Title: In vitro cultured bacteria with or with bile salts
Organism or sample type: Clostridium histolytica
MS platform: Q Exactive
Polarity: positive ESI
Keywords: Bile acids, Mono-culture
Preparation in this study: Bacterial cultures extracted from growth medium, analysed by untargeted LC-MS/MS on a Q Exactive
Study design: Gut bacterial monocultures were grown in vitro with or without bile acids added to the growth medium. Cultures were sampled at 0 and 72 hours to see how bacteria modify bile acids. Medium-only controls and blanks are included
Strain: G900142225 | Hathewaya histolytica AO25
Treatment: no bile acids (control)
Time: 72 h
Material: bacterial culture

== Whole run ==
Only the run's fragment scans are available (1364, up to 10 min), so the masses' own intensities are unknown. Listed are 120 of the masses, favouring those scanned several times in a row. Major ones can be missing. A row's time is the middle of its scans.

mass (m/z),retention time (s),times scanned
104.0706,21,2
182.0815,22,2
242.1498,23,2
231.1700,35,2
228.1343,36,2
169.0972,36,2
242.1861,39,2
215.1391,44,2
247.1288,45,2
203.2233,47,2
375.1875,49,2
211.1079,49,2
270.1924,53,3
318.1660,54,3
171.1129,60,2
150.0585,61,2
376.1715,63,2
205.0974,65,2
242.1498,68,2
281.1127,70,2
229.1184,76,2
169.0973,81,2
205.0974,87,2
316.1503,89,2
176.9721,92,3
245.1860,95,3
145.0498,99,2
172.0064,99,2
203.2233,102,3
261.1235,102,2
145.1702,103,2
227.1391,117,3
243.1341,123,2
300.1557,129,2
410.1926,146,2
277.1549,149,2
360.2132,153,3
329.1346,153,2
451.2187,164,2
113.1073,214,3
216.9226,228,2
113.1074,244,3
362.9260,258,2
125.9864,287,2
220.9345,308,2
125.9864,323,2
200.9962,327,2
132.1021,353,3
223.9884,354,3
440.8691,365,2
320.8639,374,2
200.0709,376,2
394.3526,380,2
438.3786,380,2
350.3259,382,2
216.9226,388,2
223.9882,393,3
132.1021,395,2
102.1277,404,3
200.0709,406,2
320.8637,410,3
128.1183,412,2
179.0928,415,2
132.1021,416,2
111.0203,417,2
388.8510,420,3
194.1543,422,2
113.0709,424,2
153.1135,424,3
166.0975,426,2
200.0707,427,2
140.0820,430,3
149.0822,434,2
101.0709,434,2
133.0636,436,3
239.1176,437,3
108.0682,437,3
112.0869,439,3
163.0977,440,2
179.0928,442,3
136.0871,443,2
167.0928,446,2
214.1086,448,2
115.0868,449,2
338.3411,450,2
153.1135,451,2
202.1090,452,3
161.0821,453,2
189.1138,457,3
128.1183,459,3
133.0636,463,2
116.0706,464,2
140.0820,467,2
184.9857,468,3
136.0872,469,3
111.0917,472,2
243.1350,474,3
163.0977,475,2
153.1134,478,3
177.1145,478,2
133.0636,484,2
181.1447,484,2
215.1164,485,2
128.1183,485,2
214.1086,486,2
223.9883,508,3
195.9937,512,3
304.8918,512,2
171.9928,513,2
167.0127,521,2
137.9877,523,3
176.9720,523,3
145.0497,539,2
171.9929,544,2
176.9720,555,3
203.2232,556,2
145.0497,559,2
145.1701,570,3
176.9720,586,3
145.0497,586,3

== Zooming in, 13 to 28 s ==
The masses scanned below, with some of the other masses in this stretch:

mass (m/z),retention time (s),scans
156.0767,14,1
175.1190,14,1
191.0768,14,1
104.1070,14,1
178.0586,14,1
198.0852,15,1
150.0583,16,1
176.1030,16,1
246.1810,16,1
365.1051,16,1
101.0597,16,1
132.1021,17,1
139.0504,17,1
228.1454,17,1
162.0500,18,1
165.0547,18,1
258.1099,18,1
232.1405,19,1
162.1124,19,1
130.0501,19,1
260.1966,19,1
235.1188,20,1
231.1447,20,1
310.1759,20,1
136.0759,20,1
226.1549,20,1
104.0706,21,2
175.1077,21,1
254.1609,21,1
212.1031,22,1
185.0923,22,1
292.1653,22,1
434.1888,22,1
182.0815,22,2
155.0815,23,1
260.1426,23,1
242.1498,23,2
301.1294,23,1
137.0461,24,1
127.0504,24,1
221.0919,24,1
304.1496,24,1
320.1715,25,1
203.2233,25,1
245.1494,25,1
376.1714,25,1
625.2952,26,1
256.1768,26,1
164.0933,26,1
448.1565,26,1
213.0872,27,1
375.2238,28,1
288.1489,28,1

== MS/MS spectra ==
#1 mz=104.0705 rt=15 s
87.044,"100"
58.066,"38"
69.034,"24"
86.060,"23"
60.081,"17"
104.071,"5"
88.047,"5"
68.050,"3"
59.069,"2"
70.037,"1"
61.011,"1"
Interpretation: Neutral formula C4H9NO2 ([M+H]+); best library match gamma-Aminobutyric acid, SMILES NCCCC(=O)O. The spectrum does not separate it from 3-aminoisobutanoic acid (CC(CN)C(=O)O).
Peaks: 60.081 C3H10N+ (CO2 lost); 68.050 C4H6N+ (2 H2O lost); 69.034 C4H5O+ (H2O + NH3 lost); 86.060 C4H8NO+ (H2O lost); 87.044 C4H7O2+ (NH3 lost); 104.071 precursor

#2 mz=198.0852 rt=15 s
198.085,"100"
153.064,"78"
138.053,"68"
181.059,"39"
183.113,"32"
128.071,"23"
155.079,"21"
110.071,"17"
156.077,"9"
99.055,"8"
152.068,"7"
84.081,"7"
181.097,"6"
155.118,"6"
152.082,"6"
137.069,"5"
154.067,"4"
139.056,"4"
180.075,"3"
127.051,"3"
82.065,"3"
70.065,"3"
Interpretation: Level 3: C6H13N3O3 | [M+Na]+ | Citrulline or isomer | NC(=O)NCCCC(N)C(=O)O.
Peaks: 137.069 C5H10N2NaO+ (CH3NO2 lost); 138.053 C5H9NNaO2+ (CH4N2O lost); 153.064 C5H10N2NaO2+ (CH3NO lost); 155.079 C5H12N2NaO2+ (HNCO lost); 180.075 C6H11N3NaO2+ (H2O lost); 181.059 C6H10N2NaO3+ (NH3 lost); 198.085 precursor

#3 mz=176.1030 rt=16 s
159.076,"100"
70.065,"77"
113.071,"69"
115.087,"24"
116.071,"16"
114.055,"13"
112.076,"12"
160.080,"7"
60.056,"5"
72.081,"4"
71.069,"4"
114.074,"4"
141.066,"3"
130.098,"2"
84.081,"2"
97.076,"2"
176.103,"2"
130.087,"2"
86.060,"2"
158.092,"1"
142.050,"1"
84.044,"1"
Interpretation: Appears at about the same time as scan 2, and together they fit one molecule, C6H13N3O3, as [M+Na]+ there and [M+H]+ here. [M+H]+ of Citrulline (C6H13N3O3); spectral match. NC(=O)NCCCC(N)C(=O)O.
Peaks: 70.065 C4H8N+; 86.060 C4H8NO+ (C2H6N2O2 lost); 97.076 C5H9N2+ (CH5NO3 lost); 113.071 C5H9N2O+ (CH5NO2 lost); 114.055 C5H8NO2+ (CH6N2O lost); 115.087 C5H11N2O+ (CH3NO2 lost); 116.071 C5H10NO2+ (*CCCC(N)C(=O)O); 130.098 C5H12N3O+ (CH2O2 lost); 141.066 C6H9N2O2+ (H2O + NH3 lost); 159.076 C6H11N2O3+ (NH3 lost); 176.103 precursor

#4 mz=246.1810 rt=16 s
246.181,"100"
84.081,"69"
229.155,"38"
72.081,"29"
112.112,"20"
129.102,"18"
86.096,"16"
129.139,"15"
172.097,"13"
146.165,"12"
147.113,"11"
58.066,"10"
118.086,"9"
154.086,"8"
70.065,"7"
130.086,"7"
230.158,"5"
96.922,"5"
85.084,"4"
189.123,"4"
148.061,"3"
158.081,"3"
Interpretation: Likely formula C11H23N3O3 ([M+H]+, ion C11H24N3O3+). Class: Carboxylic acids and derivatives.
Peaks: 58.066 C3H8N+; 70.065 C4H8N+; 72.081 C4H10N+; 84.081 C5H10N+; 86.096 C5H12N+; 112.112 C7H14N+; 118.086 C5H12NO2+; 129.102 C6H13N2O+; 129.139 C7H17N2+; 130.086 C6H12NO2+; 146.165 C7H20N3+; 147.113 C6H15N2O2+ (C5H9NO lost); 154.086 C8H12NO2+; 158.081 C7H12NO3+ (C4H12N2 lost); 172.097 C8H14NO3+ (C3H10N2 lost); 189.123 C8H17N2O3+ (C3H7N lost); 229.155 C11H21N2O3+ (NH3 lost); 246.181 precursor
Ranked candidates for C11H23N3O3 [M+H]+: N8-succinylspermidine, NCCCNCCCCNC(=O)CCC(=O)O 0.45; other 0.55

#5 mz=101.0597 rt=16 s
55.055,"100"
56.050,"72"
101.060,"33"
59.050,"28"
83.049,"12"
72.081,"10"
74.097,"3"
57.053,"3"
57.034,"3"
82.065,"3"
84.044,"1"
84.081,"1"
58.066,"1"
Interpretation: Composition C5H9O2+; not identified further. Possibly formed in the source.
Peaks: 55.055 C4H7+ (CH2O2 lost); 59.050 C3H7O+ (C2H2O lost); 83.049 C5H7O+ (H2O lost); 101.060 precursor

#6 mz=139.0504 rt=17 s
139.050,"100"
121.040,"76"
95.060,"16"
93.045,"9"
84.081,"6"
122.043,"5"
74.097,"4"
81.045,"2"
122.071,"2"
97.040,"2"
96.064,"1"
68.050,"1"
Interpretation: C6H6N2O2, seen as [M+H]+. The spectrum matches Urocanic acid, O=C(O)C=Cc1c[nH]cn1 (MSI level 2).
Peaks: 93.045 C5H5N2+ (CH2O2 lost); 95.060 C5H7N2+ (CO2 lost); 97.040 C4H5N2O+ (C2H2O lost); 121.040 C6H5N2O+ (H2O lost); 139.050 precursor

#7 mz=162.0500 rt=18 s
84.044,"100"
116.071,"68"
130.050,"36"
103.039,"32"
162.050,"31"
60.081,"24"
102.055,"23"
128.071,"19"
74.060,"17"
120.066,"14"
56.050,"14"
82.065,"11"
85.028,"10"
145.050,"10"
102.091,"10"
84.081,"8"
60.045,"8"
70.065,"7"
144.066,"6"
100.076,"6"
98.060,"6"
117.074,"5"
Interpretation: Fragments with one fitting formula: 84.044 C4H6NO+, 60.045 C2H6NO+.

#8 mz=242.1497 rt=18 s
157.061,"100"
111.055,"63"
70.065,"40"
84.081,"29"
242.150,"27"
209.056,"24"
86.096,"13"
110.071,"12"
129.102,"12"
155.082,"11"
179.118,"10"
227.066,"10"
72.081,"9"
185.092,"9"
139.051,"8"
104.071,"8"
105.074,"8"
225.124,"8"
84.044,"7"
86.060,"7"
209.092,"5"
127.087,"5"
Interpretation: Likely leuhistin, CC(C)CC(N)C(O)(Cc1c[nH]cn1)C(=O)O (C11H19N3O3, [M+H]+).
Peaks: 70.065 C4H8N+; 72.081 C4H10N+; 84.044 C4H6NO+; 84.081 C5H10N+; 86.060 C4H8NO+; 86.096 C5H12N+ (*C(N)CC(C)C); 104.071 C4H10NO2+; 110.071 C5H8N3+; 111.055 C5H7N2O+; 127.087 C6H11N2O+; 129.102 C6H13N2O+; 139.051 C6H7N2O2+; 155.082 C7H11N2O2+ (C4H9NO lost); 157.061 C6H9N2O3+ (*C(O)(Cc1c[nH]cn1)C(=O)O); 179.118 C10H15N2O+ (CH5NO2 lost); 185.092 C8H13N2O3+ (C3H7N lost); 225.124 C11H17N2O3+ (NH3 lost); 242.150 precursor
Ranked candidates for C11H19N3O3 [M+H]+: leuhistin, CC(C)CC(N)C(O)(Cc1c[nH]cn1)C(=O)O 0.70; N6-[(2R)-3,4-Dihydro-2H-pyrrol-2-ylcarbonyl]-lysine, NC(CCCCNC(=O)C1CCC=N1)C(=O)O 0.05; other 0.25

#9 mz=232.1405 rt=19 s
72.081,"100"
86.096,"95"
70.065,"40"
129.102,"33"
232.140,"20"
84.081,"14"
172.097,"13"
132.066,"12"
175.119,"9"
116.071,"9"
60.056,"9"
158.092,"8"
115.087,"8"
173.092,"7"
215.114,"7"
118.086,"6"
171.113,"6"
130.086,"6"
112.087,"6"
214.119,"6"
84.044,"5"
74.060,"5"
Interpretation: Likely formula C8H17N5O3 ([M+H]+, ion C8H18N5O3+).
Peaks: 70.065 C4H8N+; 72.081 C4H10N+; 74.060 C3H8NO+; 84.044 C4H6NO+; 84.081 C5H10N+; 86.096 C5H12N+; 112.087 C5H10N3+; 115.087 C5H11N2O+; 116.071 C5H10NO2+; 118.086 C5H12NO2+; 129.102 C6H13N2O+; 130.086 C6H12NO2+; 132.066 C5H10NO3+; 158.092 C6H12N3O2+ (C2H6N2O lost); 173.092 C7H13N2O3+ (CH5N3 lost); 175.119 C6H15N4O2+ (C2H3NO lost); 215.114 C8H15N4O3+ (NH3 lost); 232.140 precursor
Ranked candidates for C8H17N5O3 [M+H]+: Gly-Arg, N=C(N)NCCCC(NC(=O)CN)C(=O)O 0.33; Arginylglycine, N=C(N)NCCCC(N)C(=O)NCC(=O)O 0.07; other 0.60

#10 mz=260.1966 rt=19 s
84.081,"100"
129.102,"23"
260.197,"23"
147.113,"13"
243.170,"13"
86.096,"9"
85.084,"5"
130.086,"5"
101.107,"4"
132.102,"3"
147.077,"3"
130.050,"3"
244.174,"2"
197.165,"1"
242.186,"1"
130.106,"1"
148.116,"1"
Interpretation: Putatively H-Lys-Leu-OH (C12H25N3O3, [M+H]+): CC(C)CC(NC(=O)C(N)CCCCN)C(=O)O The spectrum does not separate it from Lysyl-Isoleucine (CCC(C)C(NC(=O)C(N)CCCCN)C(=O)O).
Peaks: 84.081 C5H10N+; 86.096 C5H12N+; 101.107 C5H13N2+; 129.102 C6H13N2O+; 130.050 C5H8NO3+; 130.086 C6H12NO2+; 132.102 C6H14NO2+; 147.077 C5H11N2O3+; 147.113 C6H15N2O2+; 197.165 C11H21N2O+ (CH5NO2 lost); 242.186 C12H24N3O2+ (H2O lost); 243.170 C12H23N2O3+ (NH3 lost); 260.197 precursor

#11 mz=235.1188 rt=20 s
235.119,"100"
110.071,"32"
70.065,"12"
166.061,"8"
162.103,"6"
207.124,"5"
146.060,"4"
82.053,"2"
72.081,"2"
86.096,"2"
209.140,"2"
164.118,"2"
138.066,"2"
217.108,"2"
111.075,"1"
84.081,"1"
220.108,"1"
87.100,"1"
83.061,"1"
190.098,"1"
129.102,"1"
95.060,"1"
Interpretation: Putatively Cyclo(his-pro) (C11H14N4O2, [M+H]+): O=C1NC(Cc2cnc[nH]2)C(=O)N2CCCC12.
Peaks: 70.065 C4H8N+; 110.071 C5H8N3+; 138.066 C6H8N3O+ (C5H7NO lost); 162.103 C9H12N3+ (C2H3NO2 lost); 166.061 C7H8N3O2+ (C4H7N lost); 190.098 C10H12N3O+ (CH3NO lost); 207.124 C10H15N4O+ (CO lost); 217.108 C11H13N4O+ (H2O lost); 235.119 precursor

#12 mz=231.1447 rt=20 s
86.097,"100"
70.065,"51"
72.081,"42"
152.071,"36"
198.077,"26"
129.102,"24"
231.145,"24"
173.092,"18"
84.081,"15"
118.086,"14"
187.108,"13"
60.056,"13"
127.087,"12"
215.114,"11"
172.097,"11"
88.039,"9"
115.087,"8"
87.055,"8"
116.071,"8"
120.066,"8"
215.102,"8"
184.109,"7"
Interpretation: Likely formula C9H18N4O3 ([M+H]+, ion C9H19N4O3+).
Peaks: 70.065 C4H8N+; 72.081 C4H10N+; 84.081 C5H10N+; 86.097 C5H12N+; 87.055 C3H7N2O+; 88.039 C3H6NO2+; 115.087 C5H11N2O+; 116.071 C5H10NO2+; 118.086 C5H12NO2+; 120.066 C4H10NO3+; 127.087 C6H11N2O+; 129.102 C6H13N2O+; 152.071 C8H10NO2+; 172.097 C8H14NO3+ (CH5N3 lost); 173.092 C7H13N2O3+ (C2H6N2 lost); 184.109 C8H14N3O2+ (CH5NO lost); 187.108 C8H15N2O3+ (CH4N2 lost); 215.114 C8H15N4O3+ (CH4 lost); 231.145 precursor

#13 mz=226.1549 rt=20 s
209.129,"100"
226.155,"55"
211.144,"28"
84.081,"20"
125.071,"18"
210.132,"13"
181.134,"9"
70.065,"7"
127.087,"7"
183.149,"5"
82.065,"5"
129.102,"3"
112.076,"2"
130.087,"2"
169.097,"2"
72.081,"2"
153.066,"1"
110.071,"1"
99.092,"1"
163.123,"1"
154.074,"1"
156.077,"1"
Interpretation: Likely formula C11H19N3O2 ([M+H]+, ion C11H20N3O2+).
Peaks: 70.065 C4H8N+; 82.065 C5H8N+; 84.081 C5H10N+; 125.071 C6H9N2O+; 127.087 C6H11N2O+ (C5H9NO lost); 181.134 C10H17N2O+ (CH3NO lost); 183.149 C10H19N2O+ (HNCO lost); 209.129 C11H17N2O2+ (NH3 lost); 226.155 precursor
Ranked candidates for C11H19N3O2 [M+H]+: NCCCCC1NC(=O)C2CCCN2C1=O 0.33; other 0.67

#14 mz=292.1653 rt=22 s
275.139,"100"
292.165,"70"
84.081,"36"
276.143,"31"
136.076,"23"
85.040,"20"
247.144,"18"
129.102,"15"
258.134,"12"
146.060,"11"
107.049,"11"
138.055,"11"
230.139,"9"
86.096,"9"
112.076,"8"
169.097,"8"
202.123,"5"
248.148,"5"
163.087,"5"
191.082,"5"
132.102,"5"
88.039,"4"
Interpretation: Composition C15H22N3O3+; not identified further. Class: Carboxylic acids and derivatives.
Peaks: 84.081 C5H10N+; 85.040 C3H5N2O+; 86.096 C5H12N+; 107.049 C7H7O+; 112.076 C6H10NO+; 129.102 C6H13N2O+; 132.102 C6H14NO2+; 136.076 C8H10NO+; 138.055 C7H8NO2+; 146.060 C9H8NO+; 163.087 C9H11N2O+; 169.097 C8H13N2O2+; 191.082 C10H11N2O2+; 202.123 C13H16NO+ (C2H6N2O2 lost); 247.144 C14H19N2O2+ (CH3NO lost); 275.139 C15H19N2O3+ (NH3 lost); 292.165 precursor

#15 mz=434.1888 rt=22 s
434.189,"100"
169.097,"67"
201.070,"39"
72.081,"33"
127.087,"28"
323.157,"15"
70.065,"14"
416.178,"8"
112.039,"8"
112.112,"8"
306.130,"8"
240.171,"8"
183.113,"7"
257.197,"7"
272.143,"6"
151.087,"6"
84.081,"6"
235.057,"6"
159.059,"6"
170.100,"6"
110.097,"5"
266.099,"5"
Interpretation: Likely formula C17H31N5O4S2 ([M+H]+, ion C17H32N5O4S2+).
Peaks: 70.065 C4H8N+; 72.081 C4H10N+; 84.081 C5H10N+; 110.097 C7H12N+; 112.039 C5H6NO2+; 112.112 C7H14N+; 127.087 C6H11N2O+; 151.087 C8H11N2O+; 159.059 C6H11N2OS+; 169.097 C8H13N2O2+; 183.113 C9H15N2O2+; 235.057 C8H15N2O2S2+; 240.171 C12H22N3O2+; 257.197 C12H25N4O2+; 266.099 C9H20N3O2S2+; 272.143 C12H22N3O2S+; 306.130 C12H24N3O2S2+; 323.157 C12H27N4O2S2+; 416.178 C17H30N5O3S2+ (H2O lost); 434.189 precursor

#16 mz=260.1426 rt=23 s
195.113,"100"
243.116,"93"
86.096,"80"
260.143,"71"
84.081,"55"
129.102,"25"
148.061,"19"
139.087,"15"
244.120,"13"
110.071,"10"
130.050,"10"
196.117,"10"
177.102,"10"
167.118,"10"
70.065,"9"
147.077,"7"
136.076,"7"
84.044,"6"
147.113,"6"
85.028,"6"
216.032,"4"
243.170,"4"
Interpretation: Likely formula C11H21N3O2S ([M+H]+, ion C11H22N3O2S+).
Peaks: 70.065 C4H8N+; 84.044 C4H6NO+; 84.081 C5H10N+; 85.028 C4H5O2+; 86.096 C5H12N+; 110.071 C5H8N3+; 129.102 C6H13N2O+; 136.076 C8H10NO+; 139.087 C7H11N2O+; 147.113 C6H15N2O2+; 167.118 C9H15N2O+ (C2H7NOS lost); 177.102 C10H13N2O+; 195.113 C10H15N2O2+; 243.116 C11H19N2O2S+ (NH3 lost); 260.143 precursor
Ranked candidates for C11H21N3O2S [M+H]+: CSCCC1NC(=O)C(CCCCN)NC1=O (in silico) 0.10; other 0.90

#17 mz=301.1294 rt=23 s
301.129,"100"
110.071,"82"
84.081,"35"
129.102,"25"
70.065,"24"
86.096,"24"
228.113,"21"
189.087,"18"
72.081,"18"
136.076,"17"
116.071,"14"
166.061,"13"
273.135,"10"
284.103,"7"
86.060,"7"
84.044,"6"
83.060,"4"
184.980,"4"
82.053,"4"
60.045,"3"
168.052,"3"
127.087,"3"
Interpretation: Composition C15H17N4O3+; not identified further.
Peaks: 60.045 C2H6NO+; 70.065 C4H8N+; 72.081 C4H10N+; 83.060 C4H7N2+; 84.044 C4H6NO+; 84.081 C5H10N+; 86.060 C4H8NO+; 86.096 C5H12N+; 110.071 C5H8N3+; 116.071 C5H10NO2+; 136.076 C8H10NO+; 166.061 C7H8N3O2+; 228.113 C13H14N3O+ (C2H3NO2 lost); 273.135 C14H17N4O2+ (CO lost); 284.103 C15H14N3O3+ (NH3 lost); 301.129 precursor

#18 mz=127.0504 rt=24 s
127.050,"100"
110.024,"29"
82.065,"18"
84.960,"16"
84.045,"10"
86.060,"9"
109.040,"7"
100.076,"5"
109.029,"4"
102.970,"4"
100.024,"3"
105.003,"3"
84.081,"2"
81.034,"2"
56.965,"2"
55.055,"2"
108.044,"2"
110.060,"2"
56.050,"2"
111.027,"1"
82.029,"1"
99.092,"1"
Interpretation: Tentatively Thymine, Cc1cnc(O)nc1O (C5H6N2O2, [M+H]+).

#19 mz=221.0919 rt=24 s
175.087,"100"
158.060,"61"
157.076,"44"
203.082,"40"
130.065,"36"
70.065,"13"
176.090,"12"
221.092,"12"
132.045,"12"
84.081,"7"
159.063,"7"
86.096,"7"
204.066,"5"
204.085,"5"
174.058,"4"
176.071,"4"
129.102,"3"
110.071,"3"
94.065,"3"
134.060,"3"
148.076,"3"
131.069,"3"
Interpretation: Likely formula C11H12N2O3 ([M+H]+, ion C11H13N2O3+).
Peaks: 70.065 C4H8N+; 84.081 C5H10N+; 130.065 C9H8N+ (C2H5NO3 lost); 132.045 C8H6NO+ (C3H7NO2 lost); 157.076 C10H9N2+ (CH2O2 + H2O lost); 158.060 C10H8NO+ (CH5NO2 lost); 175.087 C10H11N2O+ (CH2O2 lost); 176.071 C10H10NO2+ (CH3NO lost); 203.082 C11H11N2O2+ (H2O lost); 204.066 C11H10NO3+ (NH3 lost); 221.092 precursor
Ranked candidates for C11H12N2O3 [M+H]+: Oxindolylalanine, NC(CC1C(=O)Nc2ccccc21)C(=O)O 0.38; 2-amino-3-(3-hydroxyindol-3-yl)propanoic acid, NC(CC1(O)C=Nc2ccccc21)C(=O)O 0.06; O=CC1CC2(O)c3ccccc3NC2(O)N1 0.04; other 0.52

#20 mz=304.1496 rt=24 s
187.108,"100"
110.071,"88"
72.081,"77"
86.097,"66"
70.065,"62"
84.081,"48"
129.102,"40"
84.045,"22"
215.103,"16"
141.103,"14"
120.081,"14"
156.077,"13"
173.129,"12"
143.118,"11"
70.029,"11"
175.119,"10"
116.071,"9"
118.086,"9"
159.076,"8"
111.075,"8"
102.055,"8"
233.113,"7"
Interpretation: Likely formula C12H21N3O6 ([M+H]+, ion C12H22N3O6+). This scan alone may not settle the call.
Peaks: 70.029 C3H4NO+; 70.065 C4H8N+; 72.081 C4H10N+; 84.045 C4H6NO+; 84.081 C5H10N+; 86.097 C5H12N+; 102.055 C4H8NO2+; 110.071 C5H8N3+; 116.071 C5H10NO2+; 118.086 C5H12NO2+; 120.081 C8H10N+; 129.102 C6H13N2O+; 141.103 C7H13N2O+; 143.118 C7H15N2O+; 156.077 C6H10N3O2+; 159.076 C6H11N2O3+; 173.129 C8H17N2O2+; 187.108 C8H15N2O3+; 215.103 C9H15N2O4+ (C3H7NO2 lost); 233.113 C9H17N2O5+ (C3H5NO lost)

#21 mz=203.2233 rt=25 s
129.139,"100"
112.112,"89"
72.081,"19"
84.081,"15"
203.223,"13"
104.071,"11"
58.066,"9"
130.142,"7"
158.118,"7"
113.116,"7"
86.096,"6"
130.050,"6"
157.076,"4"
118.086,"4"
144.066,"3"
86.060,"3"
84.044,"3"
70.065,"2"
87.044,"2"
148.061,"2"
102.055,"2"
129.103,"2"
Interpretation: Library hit: Spermine; C10H26N4; [M+H]+; NCCCNCCCCNCCCN.
Peaks: 58.066 C3H8N+; 70.065 C4H8N+; 72.081 C4H10N+; 84.081 C5H10N+; 129.139 C7H17N2+ (*CCCCNCCCN); 203.223 precursor

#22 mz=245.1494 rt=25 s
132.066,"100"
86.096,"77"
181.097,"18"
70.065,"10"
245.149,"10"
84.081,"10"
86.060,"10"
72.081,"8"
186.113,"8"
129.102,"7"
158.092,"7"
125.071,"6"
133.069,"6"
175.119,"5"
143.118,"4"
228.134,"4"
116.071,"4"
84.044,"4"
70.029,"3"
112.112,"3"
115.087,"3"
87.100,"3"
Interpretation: [M+H]+ of C11H20N2O4; a weak lead is CC(C)CC(N)C(=O)N1CC(O)CC1C(=O)O or something close to it. Class: Carboxylic acids and derivatives.
Peaks: 70.065 C4H8N+; 72.081 C4H10N+; 84.081 C5H10N+; 86.060 C4H8NO+; 86.096 C5H12N+; 125.071 C6H9N2O+; 129.102 C6H13N2O+; 132.066 C5H10NO3+; 143.118 C7H15N2O+; 181.097 C9H13N2O2+; 186.113 C9H16NO3+ (C2H5NO lost); 245.149 precursor

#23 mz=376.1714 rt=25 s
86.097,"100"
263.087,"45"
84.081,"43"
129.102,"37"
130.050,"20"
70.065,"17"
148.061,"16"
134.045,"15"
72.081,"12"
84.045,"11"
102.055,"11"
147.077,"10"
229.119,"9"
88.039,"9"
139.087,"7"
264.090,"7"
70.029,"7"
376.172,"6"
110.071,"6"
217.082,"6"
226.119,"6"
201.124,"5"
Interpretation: [M+H]+ of C15H25N3O8; a weak lead is Ile-Asp-Glu, CCC(C)C(N)C(=O)NC(CC(=O)O)C(=O)NC(CCC(=O)O)C(=O)O or something close to it.
Peaks: 70.029 C3H4NO+; 70.065 C4H8N+; 72.081 C4H10N+; 84.045 C4H6NO+; 84.081 C5H10N+; 86.097 C5H12N+; 88.039 C3H6NO2+; 102.055 C4H8NO2+; 110.071 C5H8N3+; 129.102 C6H13N2O+; 130.050 C5H8NO3+; 134.045 C4H8NO4+; 139.087 C7H11N2O+; 147.077 C5H11N2O3+; 148.061 C5H10NO4+; 201.124 C9H17N2O3+; 217.082 C8H13N2O5+; 226.119 C10H16N3O3+; 229.119 C10H17N2O4+; 263.087 C9H15N2O7+; 376.172 precursor
Ranked candidates for C15H25N3O8 [M+H]+: Ile-Asp-Glu, CCC(C)C(N)C(=O)NC(CC(=O)O)C(=O)NC(CCC(=O)O)C(=O)O 0.38; Leu-Asp-Glu, CC(C)CC(N)C(=O)NC(CC(=O)O)C(=O)NC(CCC(=O)O)C(=O)O 0.05; other 0.57

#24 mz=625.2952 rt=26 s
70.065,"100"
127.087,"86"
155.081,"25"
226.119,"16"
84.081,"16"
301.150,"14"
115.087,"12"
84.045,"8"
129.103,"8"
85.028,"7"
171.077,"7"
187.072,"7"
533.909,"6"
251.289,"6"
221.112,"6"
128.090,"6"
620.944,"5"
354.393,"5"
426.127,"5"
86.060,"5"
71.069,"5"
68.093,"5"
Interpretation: Fragments with one fitting formula: 171.077 C7H11N2O3+, 129.103 C6H13N2O+, 127.087 C6H11N2O+, 115.087 C5H11N2O+, 86.060 C4H8NO+, 85.028 C4H5O2+, 84.081 C5H10N+, 84.045 C4H6NO+, 70.065 C4H8N+.

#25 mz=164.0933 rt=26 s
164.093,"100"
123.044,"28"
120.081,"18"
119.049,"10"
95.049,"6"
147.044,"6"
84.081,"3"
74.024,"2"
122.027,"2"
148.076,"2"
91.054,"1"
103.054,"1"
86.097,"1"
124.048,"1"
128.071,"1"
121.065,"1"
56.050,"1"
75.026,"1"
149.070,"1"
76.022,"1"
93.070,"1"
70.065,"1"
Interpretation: Fragments with one fitting formula: 120.081 C8H10N+, 95.049 C6H7O+, 91.054 C7H7+, 84.081 C5H10N+, 74.024 C2H4NO2+.

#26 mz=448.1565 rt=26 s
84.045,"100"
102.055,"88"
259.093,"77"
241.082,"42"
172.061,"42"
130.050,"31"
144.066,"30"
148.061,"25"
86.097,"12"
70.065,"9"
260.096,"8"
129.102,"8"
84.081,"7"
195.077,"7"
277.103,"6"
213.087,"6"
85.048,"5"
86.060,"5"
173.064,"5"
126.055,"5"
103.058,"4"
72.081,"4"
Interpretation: Likely formula C17H25N3O11 ([M+H]+, ion C17H26N3O11+).
Peaks: 70.065 C4H8N+; 84.045 C4H6NO+; 84.081 C5H10N+; 86.060 C4H8NO+; 86.097 C5H12N+; 102.055 C4H8NO2+; 126.055 C6H8NO2+; 129.102 C6H13N2O+; 130.050 C5H8NO3+; 144.066 C6H10NO3+; 148.061 C5H10NO4+; 172.061 C7H10NO4+; 195.077 C9H11N2O3+; 213.087 C9H13N2O4+; 241.082 C10H13N2O5+; 259.093 C10H15N2O6+; 277.103 C10H17N2O7+
Ranked candidates for C17H25N3O11 [M+H]+: CC(=O)NC(CCC(=O)O)C(=O)NC(CCC(=O)O)C(=O)NC(CCC(=O)O)C(=O)O (in silico) 0.20; other 0.80

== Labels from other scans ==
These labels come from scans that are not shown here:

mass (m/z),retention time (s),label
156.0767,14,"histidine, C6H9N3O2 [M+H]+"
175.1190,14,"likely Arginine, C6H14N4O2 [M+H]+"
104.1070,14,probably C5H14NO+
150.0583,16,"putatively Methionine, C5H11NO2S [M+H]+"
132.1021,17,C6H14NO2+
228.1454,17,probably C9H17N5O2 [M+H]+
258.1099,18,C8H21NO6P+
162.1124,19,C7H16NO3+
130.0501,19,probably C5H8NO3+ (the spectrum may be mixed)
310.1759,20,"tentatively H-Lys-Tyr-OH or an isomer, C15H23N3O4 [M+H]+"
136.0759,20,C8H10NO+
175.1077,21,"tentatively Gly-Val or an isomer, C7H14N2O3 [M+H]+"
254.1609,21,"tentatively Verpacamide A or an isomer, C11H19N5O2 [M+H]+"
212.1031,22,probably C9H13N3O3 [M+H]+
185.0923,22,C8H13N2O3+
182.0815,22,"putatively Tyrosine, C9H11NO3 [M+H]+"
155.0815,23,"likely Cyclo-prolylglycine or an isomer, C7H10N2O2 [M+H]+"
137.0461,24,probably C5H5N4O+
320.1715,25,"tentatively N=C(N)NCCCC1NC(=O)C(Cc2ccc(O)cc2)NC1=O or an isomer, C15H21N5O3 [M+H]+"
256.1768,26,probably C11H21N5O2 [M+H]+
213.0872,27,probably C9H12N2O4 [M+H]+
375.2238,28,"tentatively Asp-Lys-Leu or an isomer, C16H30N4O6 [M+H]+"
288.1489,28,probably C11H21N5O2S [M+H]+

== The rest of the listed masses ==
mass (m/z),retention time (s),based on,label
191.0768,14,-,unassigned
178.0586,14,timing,probably [M+Na]+ of the molecule that gives 156.0767 (histidine)
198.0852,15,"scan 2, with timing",probably [M+Na]+ of the molecule that gives 176.1030 (putatively Citrulline)
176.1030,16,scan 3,"putatively Citrulline, C6H13N3O3 [M+H]+"
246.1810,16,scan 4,probably C11H23N3O3 [M+H]+
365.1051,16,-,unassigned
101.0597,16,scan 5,C5H9O2+
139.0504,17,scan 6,"putatively Urocanic acid, C6H6N2O2 [M+H]+"
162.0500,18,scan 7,unassigned
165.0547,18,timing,probably [M+H-NH3]+ of the molecule that gives 182.0815 (putatively Tyrosine)
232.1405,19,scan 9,probably C8H17N5O3 [M+H]+
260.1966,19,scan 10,"putatively H-Lys-Leu-OH or an isomer, C12H25N3O3 [M+H]+"
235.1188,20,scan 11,"putatively Cyclo(his-pro), C11H14N4O2 [M+H]+"
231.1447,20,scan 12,probably C9H18N4O3 [M+H]+
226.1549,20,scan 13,probably C11H19N3O2 [M+H]+
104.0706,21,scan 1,"putatively gamma-Aminobutyric acid or an isomer, C4H9NO2 [M+H]+"
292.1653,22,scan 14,C15H22N3O3+
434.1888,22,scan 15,probably C17H31N5O4S2 [M+H]+
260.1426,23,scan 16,probably C11H21N3O2S [M+H]+
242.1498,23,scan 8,"likely leuhistin, C11H19N3O3 [M+H]+"
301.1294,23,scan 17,C15H17N4O3+
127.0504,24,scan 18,"tentatively Thymine, C5H6N2O2 [M+H]+"
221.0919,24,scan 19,probably C11H12N2O3 [M+H]+
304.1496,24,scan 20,probably C12H21N3O6 [M+H]+
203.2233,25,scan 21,"putatively Spermine, C10H26N4 [M+H]+"
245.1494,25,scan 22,"tentatively CC(C)CC(N)C(=O)N1CC(O)CC1C(=O)O or an isomer, C11H20N2O4 [M+H]+"
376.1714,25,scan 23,"tentatively Ile-Asp-Glu or an isomer, C15H25N3O8 [M+H]+"
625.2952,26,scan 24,unassigned
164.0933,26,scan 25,unassigned
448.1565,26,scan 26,probably C17H25N3O11 [M+H]+

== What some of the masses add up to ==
- At 14 s, 2 masses probably come from one molecule, histidine (C6H9N3O2): 156.0767 [M+H]+ and 178.0586 [M+Na]+.
- At 16 s, 2 masses probably come from one molecule, putatively Citrulline (C6H13N3O3): 176.1030 [M+H]+ and 198.0852 [M+Na]+.
- At 22 s, 2 masses probably come from one molecule, putatively Tyrosine (C9H11NO3): 182.0815 [M+H]+ and 165.0547 [M+H-NH3]+.